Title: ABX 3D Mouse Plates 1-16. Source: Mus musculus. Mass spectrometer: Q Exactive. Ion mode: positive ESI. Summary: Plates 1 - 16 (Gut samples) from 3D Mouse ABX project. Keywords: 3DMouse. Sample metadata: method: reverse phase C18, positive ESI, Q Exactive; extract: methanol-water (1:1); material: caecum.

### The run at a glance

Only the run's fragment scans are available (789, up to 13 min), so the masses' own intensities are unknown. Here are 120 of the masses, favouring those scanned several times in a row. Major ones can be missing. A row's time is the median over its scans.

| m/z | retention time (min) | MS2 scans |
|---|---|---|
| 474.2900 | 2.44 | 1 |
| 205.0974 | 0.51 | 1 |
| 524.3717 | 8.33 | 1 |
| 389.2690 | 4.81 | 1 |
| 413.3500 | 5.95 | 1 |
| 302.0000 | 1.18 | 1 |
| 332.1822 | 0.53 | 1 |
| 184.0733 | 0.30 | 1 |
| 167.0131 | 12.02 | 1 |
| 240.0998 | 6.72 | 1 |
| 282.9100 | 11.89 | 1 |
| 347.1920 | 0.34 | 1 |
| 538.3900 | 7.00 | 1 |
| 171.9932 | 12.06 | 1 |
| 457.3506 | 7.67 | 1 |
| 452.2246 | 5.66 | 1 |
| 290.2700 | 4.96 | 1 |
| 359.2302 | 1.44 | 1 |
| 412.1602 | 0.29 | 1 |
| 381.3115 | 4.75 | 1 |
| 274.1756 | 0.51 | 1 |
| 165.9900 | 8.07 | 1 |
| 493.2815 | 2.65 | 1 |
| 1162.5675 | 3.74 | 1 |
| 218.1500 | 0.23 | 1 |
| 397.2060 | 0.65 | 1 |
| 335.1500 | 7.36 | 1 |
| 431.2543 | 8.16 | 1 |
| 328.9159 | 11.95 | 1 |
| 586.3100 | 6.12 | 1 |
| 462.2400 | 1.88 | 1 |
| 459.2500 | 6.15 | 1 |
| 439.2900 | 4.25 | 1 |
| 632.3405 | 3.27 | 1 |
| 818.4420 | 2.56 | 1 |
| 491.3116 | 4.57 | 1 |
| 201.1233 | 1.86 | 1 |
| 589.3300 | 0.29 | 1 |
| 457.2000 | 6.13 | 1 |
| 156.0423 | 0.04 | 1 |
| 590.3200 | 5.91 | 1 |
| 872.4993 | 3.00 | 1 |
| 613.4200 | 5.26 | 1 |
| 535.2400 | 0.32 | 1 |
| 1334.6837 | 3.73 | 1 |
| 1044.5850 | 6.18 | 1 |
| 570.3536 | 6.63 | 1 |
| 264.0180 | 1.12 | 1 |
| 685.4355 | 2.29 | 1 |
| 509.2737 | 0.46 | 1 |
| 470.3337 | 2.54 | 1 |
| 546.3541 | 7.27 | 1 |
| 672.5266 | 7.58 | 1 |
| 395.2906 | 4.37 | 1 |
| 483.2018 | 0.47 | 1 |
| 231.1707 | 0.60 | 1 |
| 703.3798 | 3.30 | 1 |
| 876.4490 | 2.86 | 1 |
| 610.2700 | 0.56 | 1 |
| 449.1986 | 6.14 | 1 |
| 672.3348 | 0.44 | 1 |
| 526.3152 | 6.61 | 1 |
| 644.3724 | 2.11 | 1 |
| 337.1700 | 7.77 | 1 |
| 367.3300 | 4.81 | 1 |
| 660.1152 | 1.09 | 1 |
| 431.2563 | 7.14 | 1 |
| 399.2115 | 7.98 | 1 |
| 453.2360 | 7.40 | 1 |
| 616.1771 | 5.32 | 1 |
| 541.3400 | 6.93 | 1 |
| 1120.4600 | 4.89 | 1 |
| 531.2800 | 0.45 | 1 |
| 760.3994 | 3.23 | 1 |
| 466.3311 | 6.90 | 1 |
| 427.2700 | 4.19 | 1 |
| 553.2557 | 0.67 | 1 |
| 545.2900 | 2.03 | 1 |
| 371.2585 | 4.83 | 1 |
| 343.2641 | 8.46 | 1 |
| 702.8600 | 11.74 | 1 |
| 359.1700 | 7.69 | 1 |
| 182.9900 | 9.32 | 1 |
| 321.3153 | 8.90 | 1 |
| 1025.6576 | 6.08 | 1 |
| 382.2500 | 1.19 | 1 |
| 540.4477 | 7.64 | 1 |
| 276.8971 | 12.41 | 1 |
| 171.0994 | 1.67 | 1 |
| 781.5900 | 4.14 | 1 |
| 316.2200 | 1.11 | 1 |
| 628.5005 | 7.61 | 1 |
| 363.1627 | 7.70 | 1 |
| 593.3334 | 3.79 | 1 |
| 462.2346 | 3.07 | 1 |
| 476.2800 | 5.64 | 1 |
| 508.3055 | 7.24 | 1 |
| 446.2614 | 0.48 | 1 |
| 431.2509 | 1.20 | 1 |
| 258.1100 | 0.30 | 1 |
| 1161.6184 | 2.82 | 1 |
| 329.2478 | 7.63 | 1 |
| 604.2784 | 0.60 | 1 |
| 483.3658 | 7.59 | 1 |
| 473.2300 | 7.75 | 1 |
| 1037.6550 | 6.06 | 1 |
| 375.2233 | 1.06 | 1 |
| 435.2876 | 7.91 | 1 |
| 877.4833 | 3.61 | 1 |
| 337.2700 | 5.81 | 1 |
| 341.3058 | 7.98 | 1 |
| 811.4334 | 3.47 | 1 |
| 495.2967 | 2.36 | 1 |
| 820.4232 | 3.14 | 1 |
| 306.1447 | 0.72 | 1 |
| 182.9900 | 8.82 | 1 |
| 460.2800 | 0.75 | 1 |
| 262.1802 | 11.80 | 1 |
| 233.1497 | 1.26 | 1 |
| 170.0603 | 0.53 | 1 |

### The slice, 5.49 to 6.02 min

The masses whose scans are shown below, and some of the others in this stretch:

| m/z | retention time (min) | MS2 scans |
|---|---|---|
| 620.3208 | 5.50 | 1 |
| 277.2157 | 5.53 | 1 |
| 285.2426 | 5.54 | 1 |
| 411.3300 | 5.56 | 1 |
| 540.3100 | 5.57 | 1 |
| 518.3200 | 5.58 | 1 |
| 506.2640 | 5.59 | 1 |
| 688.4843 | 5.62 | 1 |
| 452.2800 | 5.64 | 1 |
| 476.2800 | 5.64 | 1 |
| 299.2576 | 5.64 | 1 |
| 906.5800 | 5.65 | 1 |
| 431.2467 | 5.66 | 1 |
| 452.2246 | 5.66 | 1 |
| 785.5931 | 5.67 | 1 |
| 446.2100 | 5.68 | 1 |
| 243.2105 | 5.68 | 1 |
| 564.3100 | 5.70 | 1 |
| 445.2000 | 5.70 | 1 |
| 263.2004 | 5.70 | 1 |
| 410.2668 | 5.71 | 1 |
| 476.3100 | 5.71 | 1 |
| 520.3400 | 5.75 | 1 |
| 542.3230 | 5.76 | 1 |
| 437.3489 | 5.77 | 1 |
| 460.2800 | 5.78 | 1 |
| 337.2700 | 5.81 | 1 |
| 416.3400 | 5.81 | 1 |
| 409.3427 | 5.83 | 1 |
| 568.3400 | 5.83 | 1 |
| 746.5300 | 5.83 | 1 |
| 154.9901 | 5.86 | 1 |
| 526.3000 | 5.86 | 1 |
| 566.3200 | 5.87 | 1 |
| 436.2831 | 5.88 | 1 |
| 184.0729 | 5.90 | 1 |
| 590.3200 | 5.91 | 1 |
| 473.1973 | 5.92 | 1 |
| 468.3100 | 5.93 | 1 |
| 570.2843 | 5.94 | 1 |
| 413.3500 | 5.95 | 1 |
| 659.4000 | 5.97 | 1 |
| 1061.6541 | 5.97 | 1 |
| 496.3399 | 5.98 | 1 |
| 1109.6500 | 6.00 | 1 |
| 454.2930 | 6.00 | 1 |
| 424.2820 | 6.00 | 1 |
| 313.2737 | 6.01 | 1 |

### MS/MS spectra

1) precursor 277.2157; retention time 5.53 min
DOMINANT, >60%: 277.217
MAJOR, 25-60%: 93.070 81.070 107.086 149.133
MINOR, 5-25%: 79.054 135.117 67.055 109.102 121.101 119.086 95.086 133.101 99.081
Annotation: Composition C18H29O2+; not identified further. (p = 1.00). Likely class: Fatty Acyls.
Peak formulas, by exact mass: 277.217 C18H29O2+ precursor | 149.133 C11H17+ loss of C7H12O2 | 135.117 C10H15+ loss of C8H14O2 | 133.101 C10H13+ loss of C8H16O2 | 121.101 C9H13+ loss of C9H16O2 | 119.086 C9H11+ loss of C9H18O2 | 109.102 C8H13+ loss of C10H16O2 | 107.086 C8H11+ loss of C10H18O2 | 99.081 C6H11O+ loss of C12H18O | 95.086 C7H11+ loss of C11H18O2 | 93.070 C7H9+ loss of C11H20O2 | 81.070 C6H9+ loss of C12H20O2 | 79.054 C6H7+ loss of C12H22O2 | 67.055 C5H7+

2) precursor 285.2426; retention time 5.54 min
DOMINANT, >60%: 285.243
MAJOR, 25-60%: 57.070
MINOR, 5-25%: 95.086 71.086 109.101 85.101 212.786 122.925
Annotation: Composition C17H33O3+; not identified further. (p = 0.98).
Peak formulas, by exact mass: 285.243 C17H33O3+ precursor | 109.101 C8H13+ loss of C9H20O3 | 95.086 C7H11+ loss of C10H22O3 | 85.101 C6H13+ | 71.086 C5H11+ | 57.070 C4H9+

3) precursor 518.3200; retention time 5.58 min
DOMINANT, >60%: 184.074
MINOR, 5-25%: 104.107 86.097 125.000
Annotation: Composition C24H50NNaO7P+; not identified further. (p = 0.96). Likely class: Glycerophospholipids. This ion alone may not settle the call.
Peak formulas, by exact mass: 104.107 C5H14NO+ | 86.097 C5H12N+

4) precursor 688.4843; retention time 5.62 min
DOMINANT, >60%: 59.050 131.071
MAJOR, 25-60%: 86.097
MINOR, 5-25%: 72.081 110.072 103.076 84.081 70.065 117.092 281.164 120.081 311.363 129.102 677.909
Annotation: Composition C33H70NO13+; not identified further. (p = 0.99). Likely class: Organooxygen compounds.
Peak formulas, by exact mass: 131.071 C6H11O3+ | 117.092 C6H13O2+ | 103.076 C5H11O2+ | 59.050 C3H7O+

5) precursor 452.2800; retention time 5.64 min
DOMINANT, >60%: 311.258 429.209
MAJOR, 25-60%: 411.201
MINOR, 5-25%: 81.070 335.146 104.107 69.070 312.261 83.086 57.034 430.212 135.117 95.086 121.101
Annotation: Level 3: LPE 16:1 | C21H42NO7P | [M+H]+.
Peak formulas, by exact mass: 311.258 C19H35O3+ loss of C2H8NO4P | 135.117 C10H15+ | 121.101 C9H13+ | 95.086 C7H11+ | 83.086 C6H11+ | 81.070 C6H9+ | 69.070 C5H9+ | 57.034 C3H5O+

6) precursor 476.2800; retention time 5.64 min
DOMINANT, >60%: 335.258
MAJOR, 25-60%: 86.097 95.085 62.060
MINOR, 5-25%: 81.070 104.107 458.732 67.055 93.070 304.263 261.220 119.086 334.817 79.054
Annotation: LPE 18:3, C23H42NO7P, [M+H]+; lysophosphatidylethanolamine by its class-specific fragments. Double-bond position and branching are not determined.
Peak formulas, by exact mass: 335.258 C21H35O3+ loss of C2H8NO4P | 304.263 C20H34NO+ loss of C3H9O6P | 119.086 C9H11+ | 95.085 C7H11+ | 93.070 C7H9+ | 81.070 C6H9+ | 79.054 C6H7+ | 67.055 C5H7+ | 62.060 C2H8NO+

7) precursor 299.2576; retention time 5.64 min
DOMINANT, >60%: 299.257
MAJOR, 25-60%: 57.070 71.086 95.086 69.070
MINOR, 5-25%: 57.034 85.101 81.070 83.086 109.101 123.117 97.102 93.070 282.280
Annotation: Composition C18H35O3+; not identified further. (p = 1.00). Likely class: Glycerolipids.
Peak formulas, by exact mass: 299.257 C18H35O3+ precursor | 123.117 C9H15+ loss of C9H20O3 | 109.101 C8H13+ loss of C10H22O3 | 97.102 C7H13+ | 95.086 C7H11+ | 93.070 C7H9+ | 85.101 C6H13+ | 83.086 C6H11+ | 81.070 C6H9+ | 71.086 C5H11+ | 69.070 C5H9+ | 57.070 C4H9+ | 57.034 C3H5O+

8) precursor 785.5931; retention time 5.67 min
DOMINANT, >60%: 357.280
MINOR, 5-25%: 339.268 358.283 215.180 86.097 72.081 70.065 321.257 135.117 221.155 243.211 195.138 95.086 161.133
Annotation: Composition C48H81O8+; not identified further. (p = 1.00). Likely class: Steroids and steroid derivatives.
Peak formulas, by exact mass: 357.280 C24H37O2+ | 339.268 C24H35O+ | 243.211 C18H27+ | 221.155 C14H21O2+ | 215.180 C16H23+ | 195.138 C12H19O2+ | 161.133 C12H17+ | 135.117 C10H15+ | 95.086 C7H11+
Chance of each structure for C24H40O4 [2M+H]+: 27% Deoxycholic acid, CC(CCC(=O)O)C1CCC2C3CCC4CC(O)CCC4(C)C3CC(O)C12C | 19% ChenoDeoxyCholic acid, CC(CCC(=O)O)C1CCC2C3C(O)CC4CC(O)CCC4(C)C3CCC12C | 7% Hyodeoxycholic acid, CC(CCC(=O)O)C1CCC2C3CC(O)C4CC(O)CCC4(C)C3CCC12C | 6% CC(CCC(=O)O)C1CCC2C3CCC4CC(O)CCC4(C)C3C(O)CC12C | 6% 1beta,3alpha-Dihydroxy-5beta-cholan-24-oic Acid, CC(CCC(=O)O)C1CCC2C3CCC4CC(O)CC(O)C4(C)C3CCC12C | 35% none of these

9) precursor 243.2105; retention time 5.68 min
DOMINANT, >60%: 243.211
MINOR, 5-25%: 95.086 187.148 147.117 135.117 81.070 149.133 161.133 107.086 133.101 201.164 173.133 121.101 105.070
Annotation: Composition C18H27+; not identified further. (p = 1.00).
Peak formulas, by exact mass: 243.211 C18H27+ precursor | 201.164 C15H21+ loss of C3H6 | 187.148 C14H19+ loss of C4H8 | 173.133 C13H17+ loss of C5H10 | 161.133 C12H17+ loss of C6H10 | 149.133 C11H17+ loss of C7H10 | 147.117 C11H15+ loss of C7H12 | 135.117 C10H15+ loss of C8H12 | 133.101 C10H13+ loss of C8H14 | 121.101 C9H13+ loss of C9H14 | 107.086 C8H11+ loss of C10H16 | 105.070 C8H9+ loss of C10H18 | 95.086 C7H11+ loss of C11H16 | 81.070 C6H9+ loss of C12H18

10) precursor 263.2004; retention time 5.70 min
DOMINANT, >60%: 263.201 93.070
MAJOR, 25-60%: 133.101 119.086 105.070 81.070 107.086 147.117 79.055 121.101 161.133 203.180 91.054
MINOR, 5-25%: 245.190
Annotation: Composition C17H27O2+; not identified further. (p = 1.00).
Peak formulas, by exact mass: 263.201 C17H27O2+ precursor | 245.190 C17H25O+ loss of H2O | 203.180 C15H23+ loss of C2H4O2 | 161.133 C12H17+ loss of C5H10O2 | 147.117 C11H15+ loss of C6H12O2 | 133.101 C10H13+ loss of C7H14O2 | 121.101 C9H13+ loss of C8H14O2 | 119.086 C9H11+ loss of C8H16O2 | 107.086 C8H11+ loss of C9H16O2 | 105.070 C8H9+ loss of C9H18O2 | 93.070 C7H9+ loss of C10H18O2 | 91.054 C7H7+ loss of C10H20O2 | 81.070 C6H9+ loss of C11H18O2 | 79.055 C6H7+ loss of C11H20O2

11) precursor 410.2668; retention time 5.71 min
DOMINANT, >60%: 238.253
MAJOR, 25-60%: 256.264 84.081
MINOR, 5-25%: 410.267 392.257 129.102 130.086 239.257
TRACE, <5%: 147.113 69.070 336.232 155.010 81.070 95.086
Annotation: Lipid LPE O-14:1 (C19H40NO6P, [M+H]+); chains and positions are not fixed. (p = 0.93).
Peak formulas, by exact mass: 410.267 C19H41NO6P+ precursor | 392.257 C19H39NO5P+ loss of H2O | 336.232 C16H35NO4P+ loss of C3H6O2 | 256.264 C16H34NO+ loss of C3H7O5P | 238.253 C16H32N+ loss of C3H9O6P | 155.010 C3H8O5P+ | 130.086 C6H12NO2+ | 84.081 C5H10N+ | 69.070 C5H9+

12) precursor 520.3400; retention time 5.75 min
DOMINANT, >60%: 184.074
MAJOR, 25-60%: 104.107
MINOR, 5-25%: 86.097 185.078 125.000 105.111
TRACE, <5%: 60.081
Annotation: Lipid: LPC 18:2 (C26H50NO7P, [M+H]+). Double-bond position and branching are not determined.
Peak formulas, by exact mass: 184.074 C5H15NO4P+ | 125.000 C2H6O4P+ | 104.107 C5H14NO+ | 86.097 C5H12N+ | 60.081 C3H10N+

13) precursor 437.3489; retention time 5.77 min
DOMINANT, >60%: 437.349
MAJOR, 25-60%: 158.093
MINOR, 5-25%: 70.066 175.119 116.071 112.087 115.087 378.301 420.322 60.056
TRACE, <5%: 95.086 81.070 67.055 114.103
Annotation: Likely formula C24H44N4O3 ([M+H]+, ion C24H45N4O3+). (p = 0.99). Likely class: Carboxylic acids and derivatives.
Peak formulas, by exact mass: 437.349 C24H45N4O3+ precursor | 420.322 C24H42N3O3+ loss of NH3 | 378.301 C23H40NO3+ loss of CH5N3 | 175.119 C6H15N4O2+ | 158.093 C6H12N3O2+ | 116.071 C5H10NO2+ | 115.087 C5H11N2O+ | 114.103 C5H12N3+ | 112.087 C5H10N3+ | 95.086 C7H11+ | 81.070 C6H9+ | 70.066 C4H8N+ | 67.055 C5H7+

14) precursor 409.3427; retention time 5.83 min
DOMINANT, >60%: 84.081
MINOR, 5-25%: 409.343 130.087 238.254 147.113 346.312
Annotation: Likely formula C24H44N2O3 ([M+H]+, ion C24H45N2O3+). (p = 0.98). Likely class: Carboxylic acids and derivatives.
Peak formulas, by exact mass: 409.343 C24H45N2O3+ precursor | 346.312 C23H40NO+ loss of CH5NO2 | 238.254 C16H32N+ loss of C8H13NO3 | 147.113 C6H15N2O2+ | 130.087 C6H12NO2+ | 84.081 C5H10N+

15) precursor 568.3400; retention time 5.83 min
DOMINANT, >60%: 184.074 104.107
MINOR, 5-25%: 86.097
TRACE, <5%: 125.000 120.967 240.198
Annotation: LPC 22:6, C30H50NO7P, [M+H]+; lysophosphatidylcholine by its class-specific fragments. Double-bond position and branching are not determined.
Peak formulas, by exact mass: 184.074 C5H15NO4P+ | 104.107 C5H14NO+ | 86.097 C5H12N+

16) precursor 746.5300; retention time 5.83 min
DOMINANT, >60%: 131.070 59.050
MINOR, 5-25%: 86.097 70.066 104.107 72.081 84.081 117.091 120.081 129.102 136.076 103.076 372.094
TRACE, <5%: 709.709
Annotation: Ion formula probably C36H76NO14+. (p = 0.78).
Peak formulas, by exact mass: 131.070 C6H11O3+ | 117.091 C6H13O2+ | 103.076 C5H11O2+ | 59.050 C3H7O+

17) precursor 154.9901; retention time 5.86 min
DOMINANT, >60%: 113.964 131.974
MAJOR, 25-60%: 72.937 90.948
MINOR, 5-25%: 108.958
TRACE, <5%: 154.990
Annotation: Likely inorganic or metal-containing ion. (p = 0.80)

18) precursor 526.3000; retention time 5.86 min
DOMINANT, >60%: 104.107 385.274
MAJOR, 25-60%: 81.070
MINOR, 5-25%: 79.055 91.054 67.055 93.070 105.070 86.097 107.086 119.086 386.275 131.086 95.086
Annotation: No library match. Formula candidates: C27H44NO9+, score 0.39. Low-mass fragments fit 131.086 C10H11+, 119.086 C9H11+, 107.086 C8H11+, 105.070 C8H9+, 104.107 C5H14NO+, 95.086 C7H11+, 93.070 C7H9+, 91.054 C7H7+, 86.097 C5H12N+, 81.070 C6H9+, 79.055 C6H7+, 67.055 C5H7+. Commonly read as 104.107 (choline), 91.054 (benzyl or tropylium), though other structures fit.

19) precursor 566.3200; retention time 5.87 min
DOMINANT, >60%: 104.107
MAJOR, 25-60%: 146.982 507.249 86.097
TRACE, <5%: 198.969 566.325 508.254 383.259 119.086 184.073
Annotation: Tentatively the lipid LPC 20:4 (C28H50NO7P, [M+Na]+). (p = 0.55).
Peak formulas, by exact mass: 566.325 C28H50NNaO7P+ precursor | 507.249 C25H41NaO7P+ loss of C3H9N | 146.982 C2H5NaO4P+ | 104.107 C5H14NO+ | 86.097 C5H12N+

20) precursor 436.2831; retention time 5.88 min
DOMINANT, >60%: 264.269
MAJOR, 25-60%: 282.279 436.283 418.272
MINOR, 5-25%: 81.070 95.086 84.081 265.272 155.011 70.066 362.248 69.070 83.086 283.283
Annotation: Tentatively the lipid LPE O-16:2 (C21H42NO6P, [M+H]+). (p = 0.69).
Peak formulas, by exact mass: 436.283 C21H43NO6P+ precursor | 418.272 C21H41NO5P+ loss of H2O | 362.248 C18H37NO4P+ loss of C3H6O2 | 282.279 C18H36NO+ loss of C3H7O5P | 264.269 C18H34N+ loss of C3H9O6P | 155.011 C3H8O5P+ | 95.086 C7H11+ | 84.081 C5H10N+ | 83.086 C6H11+ | 81.070 C6H9+ | 70.066 C4H8N+ | 69.070 C5H9+

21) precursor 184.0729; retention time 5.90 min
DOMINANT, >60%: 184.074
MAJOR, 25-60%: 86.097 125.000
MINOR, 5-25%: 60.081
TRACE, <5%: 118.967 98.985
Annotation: Composition C5H15NO4P+; not identified further. May be an in-source fragment. (p = 1.00).
Peak formulas, by exact mass: 184.074 C5H15NO4P+ precursor | 125.000 C2H6O4P+ loss of C3H9N | 86.097 C5H12N+ loss of H3PO4 | 60.081 C3H10N+ loss of C2H5O4P

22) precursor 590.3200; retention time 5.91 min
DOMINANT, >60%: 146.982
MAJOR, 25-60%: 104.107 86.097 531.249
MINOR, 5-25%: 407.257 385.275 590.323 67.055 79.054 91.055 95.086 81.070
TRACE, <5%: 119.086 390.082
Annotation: Appears at about the same time as scan 15, and together they fit one molecule, C30H50NO7P, as [M+H]+ there and [M+Na]+ here. Tentatively the lipid LPC 22:6 (C30H50NO7P, [M+Na]+). (p = 0.61).
Peak formulas, by exact mass: 590.323 C30H50NNaO7P+ precursor | 531.249 C27H41NaO7P+ loss of C3H9N | 385.275 C25H37O3+ | 146.982 C2H5NaO4P+ | 119.086 C9H11+ | 104.107 C5H14NO+ | 95.086 C7H11+ | 91.055 C7H7+ | 86.097 C5H12N+ | 81.070 C6H9+ | 79.054 C6H7+ | 67.055 C5H7+

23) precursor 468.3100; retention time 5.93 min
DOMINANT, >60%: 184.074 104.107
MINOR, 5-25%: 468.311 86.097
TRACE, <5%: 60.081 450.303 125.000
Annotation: Fragments are those of a lysophosphatidylcholine. Mass fits LPC 14:0, C22H46NO7P, as [M+H]+. The spectrum gives chain length, not branching or attachment site.
Peak formulas, by exact mass: 468.311 C22H47NO7P+ precursor | 184.074 C5H15NO4P+ | 104.107 C5H14NO+ | 86.097 C5H12N+ | 60.081 C3H10N+

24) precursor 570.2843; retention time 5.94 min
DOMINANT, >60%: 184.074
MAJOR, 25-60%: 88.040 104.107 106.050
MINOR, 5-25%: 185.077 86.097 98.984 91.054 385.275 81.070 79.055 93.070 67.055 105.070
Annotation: Tentatively the lipid LPS 22:6 (C28H44NO9P, [M+H]+). (p = 0.62).
Peak formulas, by exact mass: 385.275 C25H37O3+ loss of C3H8NO6P | 184.074 C5H15NO4P+ | 106.050 C3H8NO3+ | 105.070 C8H9+ | 104.107 C5H14NO+ | 98.984 H4O4P+ | 93.070 C7H9+ | 91.054 C7H7+ | 88.040 C3H6NO2+ | 86.097 C5H12N+ | 81.070 C6H9+ | 79.055 C6H7+ | 67.055 C5H7+

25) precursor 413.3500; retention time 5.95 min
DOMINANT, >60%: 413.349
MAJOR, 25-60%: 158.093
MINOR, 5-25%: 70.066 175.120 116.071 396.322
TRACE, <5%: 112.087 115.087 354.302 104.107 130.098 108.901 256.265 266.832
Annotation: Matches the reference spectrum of C16:0 N-Acyl Arginine. Formula C22H44N4O3, ion [M+H]+, structure CCCCCCCCCCCCCCCC(=O)NC(CCCNC(=N)N)C(=O)O. Branching and double-bond position are not determined by this spectrum.
Peak formulas, by exact mass: 413.349 C22H45N4O3+ precursor | 396.322 C22H42N3O3+ loss of NH3 | 354.302 C21H40NO3+ loss of CH5N3 | 256.265 C16H34NO+ loss of C6H11N3O2 | 175.120 C6H15N4O2+ | 158.093 C6H12N3O2+ | 130.098 C5H12N3O+ | 116.071 C5H10NO2+ | 115.087 C5H11N2O+ | 112.087 C5H10N3+ | 70.066 C4H8N+

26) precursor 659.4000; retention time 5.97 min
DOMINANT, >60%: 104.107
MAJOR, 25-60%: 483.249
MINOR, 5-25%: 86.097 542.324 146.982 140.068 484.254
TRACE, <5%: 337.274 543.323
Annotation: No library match. Formula: undetermined. Low-mass fragments fit 104.107 C5H14NO+, 86.097 C5H12N+. Commonly read as 104.107 (choline), 86.097 (leucine or isoleucine immonium), though other structures fit.

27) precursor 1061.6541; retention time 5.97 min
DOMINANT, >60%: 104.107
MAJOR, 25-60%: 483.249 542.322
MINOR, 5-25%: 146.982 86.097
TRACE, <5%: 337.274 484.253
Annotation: Composition C52H100N2NaO14P2+; not identified further. (p = 0.91). Likely class: Glycerophospholipids.
Peak formulas, by exact mass: 146.982 C2H5NaO4P+ | 104.107 C5H14NO+ | 86.097 C5H12N+

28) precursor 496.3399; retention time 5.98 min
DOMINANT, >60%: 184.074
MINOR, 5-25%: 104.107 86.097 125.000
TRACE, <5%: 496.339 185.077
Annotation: Level 3: LPC 16:0 | C24H50NO7P | [M+H]+.
Peak formulas, by exact mass: 496.339 C24H51NO7P+ precursor | 184.074 C5H15NO4P+ | 125.000 C2H6O4P+ | 104.107 C5H14NO+ | 86.097 C5H12N+

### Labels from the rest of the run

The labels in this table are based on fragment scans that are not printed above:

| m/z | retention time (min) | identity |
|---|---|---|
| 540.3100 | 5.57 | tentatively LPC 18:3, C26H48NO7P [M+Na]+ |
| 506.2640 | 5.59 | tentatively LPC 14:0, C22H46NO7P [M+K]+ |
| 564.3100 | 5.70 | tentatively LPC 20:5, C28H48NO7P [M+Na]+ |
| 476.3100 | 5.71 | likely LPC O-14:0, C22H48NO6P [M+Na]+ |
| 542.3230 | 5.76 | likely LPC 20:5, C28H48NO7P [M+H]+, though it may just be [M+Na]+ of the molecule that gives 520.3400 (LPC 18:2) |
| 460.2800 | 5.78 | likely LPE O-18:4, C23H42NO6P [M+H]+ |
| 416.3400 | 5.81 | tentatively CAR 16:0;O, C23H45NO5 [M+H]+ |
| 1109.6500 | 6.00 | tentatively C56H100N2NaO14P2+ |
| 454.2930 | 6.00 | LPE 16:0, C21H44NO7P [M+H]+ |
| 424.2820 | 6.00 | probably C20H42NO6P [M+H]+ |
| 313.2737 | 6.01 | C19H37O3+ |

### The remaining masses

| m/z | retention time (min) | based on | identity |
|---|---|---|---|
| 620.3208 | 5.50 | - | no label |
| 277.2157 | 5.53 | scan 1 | C18H29O2+ |
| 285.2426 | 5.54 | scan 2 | C17H33O3+ |
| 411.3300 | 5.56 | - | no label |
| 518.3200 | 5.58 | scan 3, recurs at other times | probably C24H50NNaO7P+ (perhaps background, or a peak's tail) |
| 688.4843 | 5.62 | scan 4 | C33H70NO13+ |
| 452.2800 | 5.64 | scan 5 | LPE 16:1, C21H42NO7P [M+H]+ |
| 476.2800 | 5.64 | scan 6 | LPE 18:3, C23H42NO7P [M+H]+ |
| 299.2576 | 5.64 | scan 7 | C18H35O3+ |
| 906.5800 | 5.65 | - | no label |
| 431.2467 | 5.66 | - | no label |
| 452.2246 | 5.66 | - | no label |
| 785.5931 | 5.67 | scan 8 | C48H81O8+ |
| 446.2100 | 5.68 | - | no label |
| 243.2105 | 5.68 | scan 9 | C18H27+ |
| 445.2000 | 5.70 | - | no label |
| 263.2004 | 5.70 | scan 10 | C17H27O2+ |
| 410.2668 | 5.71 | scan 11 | LPE O-14:1, C19H40NO6P [M+H]+ |
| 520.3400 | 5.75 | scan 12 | LPC 18:2, C26H50NO7P [M+H]+ |
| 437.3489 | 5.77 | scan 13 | probably C24H44N4O3 [M+H]+ |
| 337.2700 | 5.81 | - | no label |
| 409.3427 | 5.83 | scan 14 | probably C24H44N2O3 [M+H]+ |
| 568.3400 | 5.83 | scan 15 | LPC 22:6, C30H50NO7P [M+H]+ |
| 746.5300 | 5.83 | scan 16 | tentatively C36H76NO14+ |
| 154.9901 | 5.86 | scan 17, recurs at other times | probably an inorganic or metal-containing ion (perhaps background, or a peak's tail) |
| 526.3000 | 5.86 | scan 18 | no label |
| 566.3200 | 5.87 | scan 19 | tentatively LPC 20:4, C28H50NO7P [M+Na]+ |
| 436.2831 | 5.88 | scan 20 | tentatively LPE O-16:2, C21H42NO6P [M+H]+ |
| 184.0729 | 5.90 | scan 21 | C5H15NO4P+ |
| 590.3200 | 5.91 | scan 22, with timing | probably [M+Na]+ of the molecule that gives 568.3400 (LPC 22:6) |
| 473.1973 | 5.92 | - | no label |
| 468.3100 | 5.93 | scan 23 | LPC 14:0, C22H46NO7P [M+H]+ |
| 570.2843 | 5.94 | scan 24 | tentatively LPS 22:6, C28H44NO9P [M+H]+ |
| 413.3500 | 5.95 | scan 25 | putatively C16:0 N-Acyl Arginine or an isomer, C22H44N4O3 [M+H]+ |
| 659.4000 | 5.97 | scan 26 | no label |
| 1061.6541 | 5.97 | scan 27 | C52H100N2NaO14P2+ |
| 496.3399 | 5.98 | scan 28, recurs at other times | LPC 16:0, C24H50NO7P [M+H]+ (perhaps background, or a peak's tail) |

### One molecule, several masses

- At 5.83 min, 2 masses probably come from one molecule, LPC 22:6 (C30H50NO7P): 568.3400 [M+H]+ and 590.3200 [M+Na]+.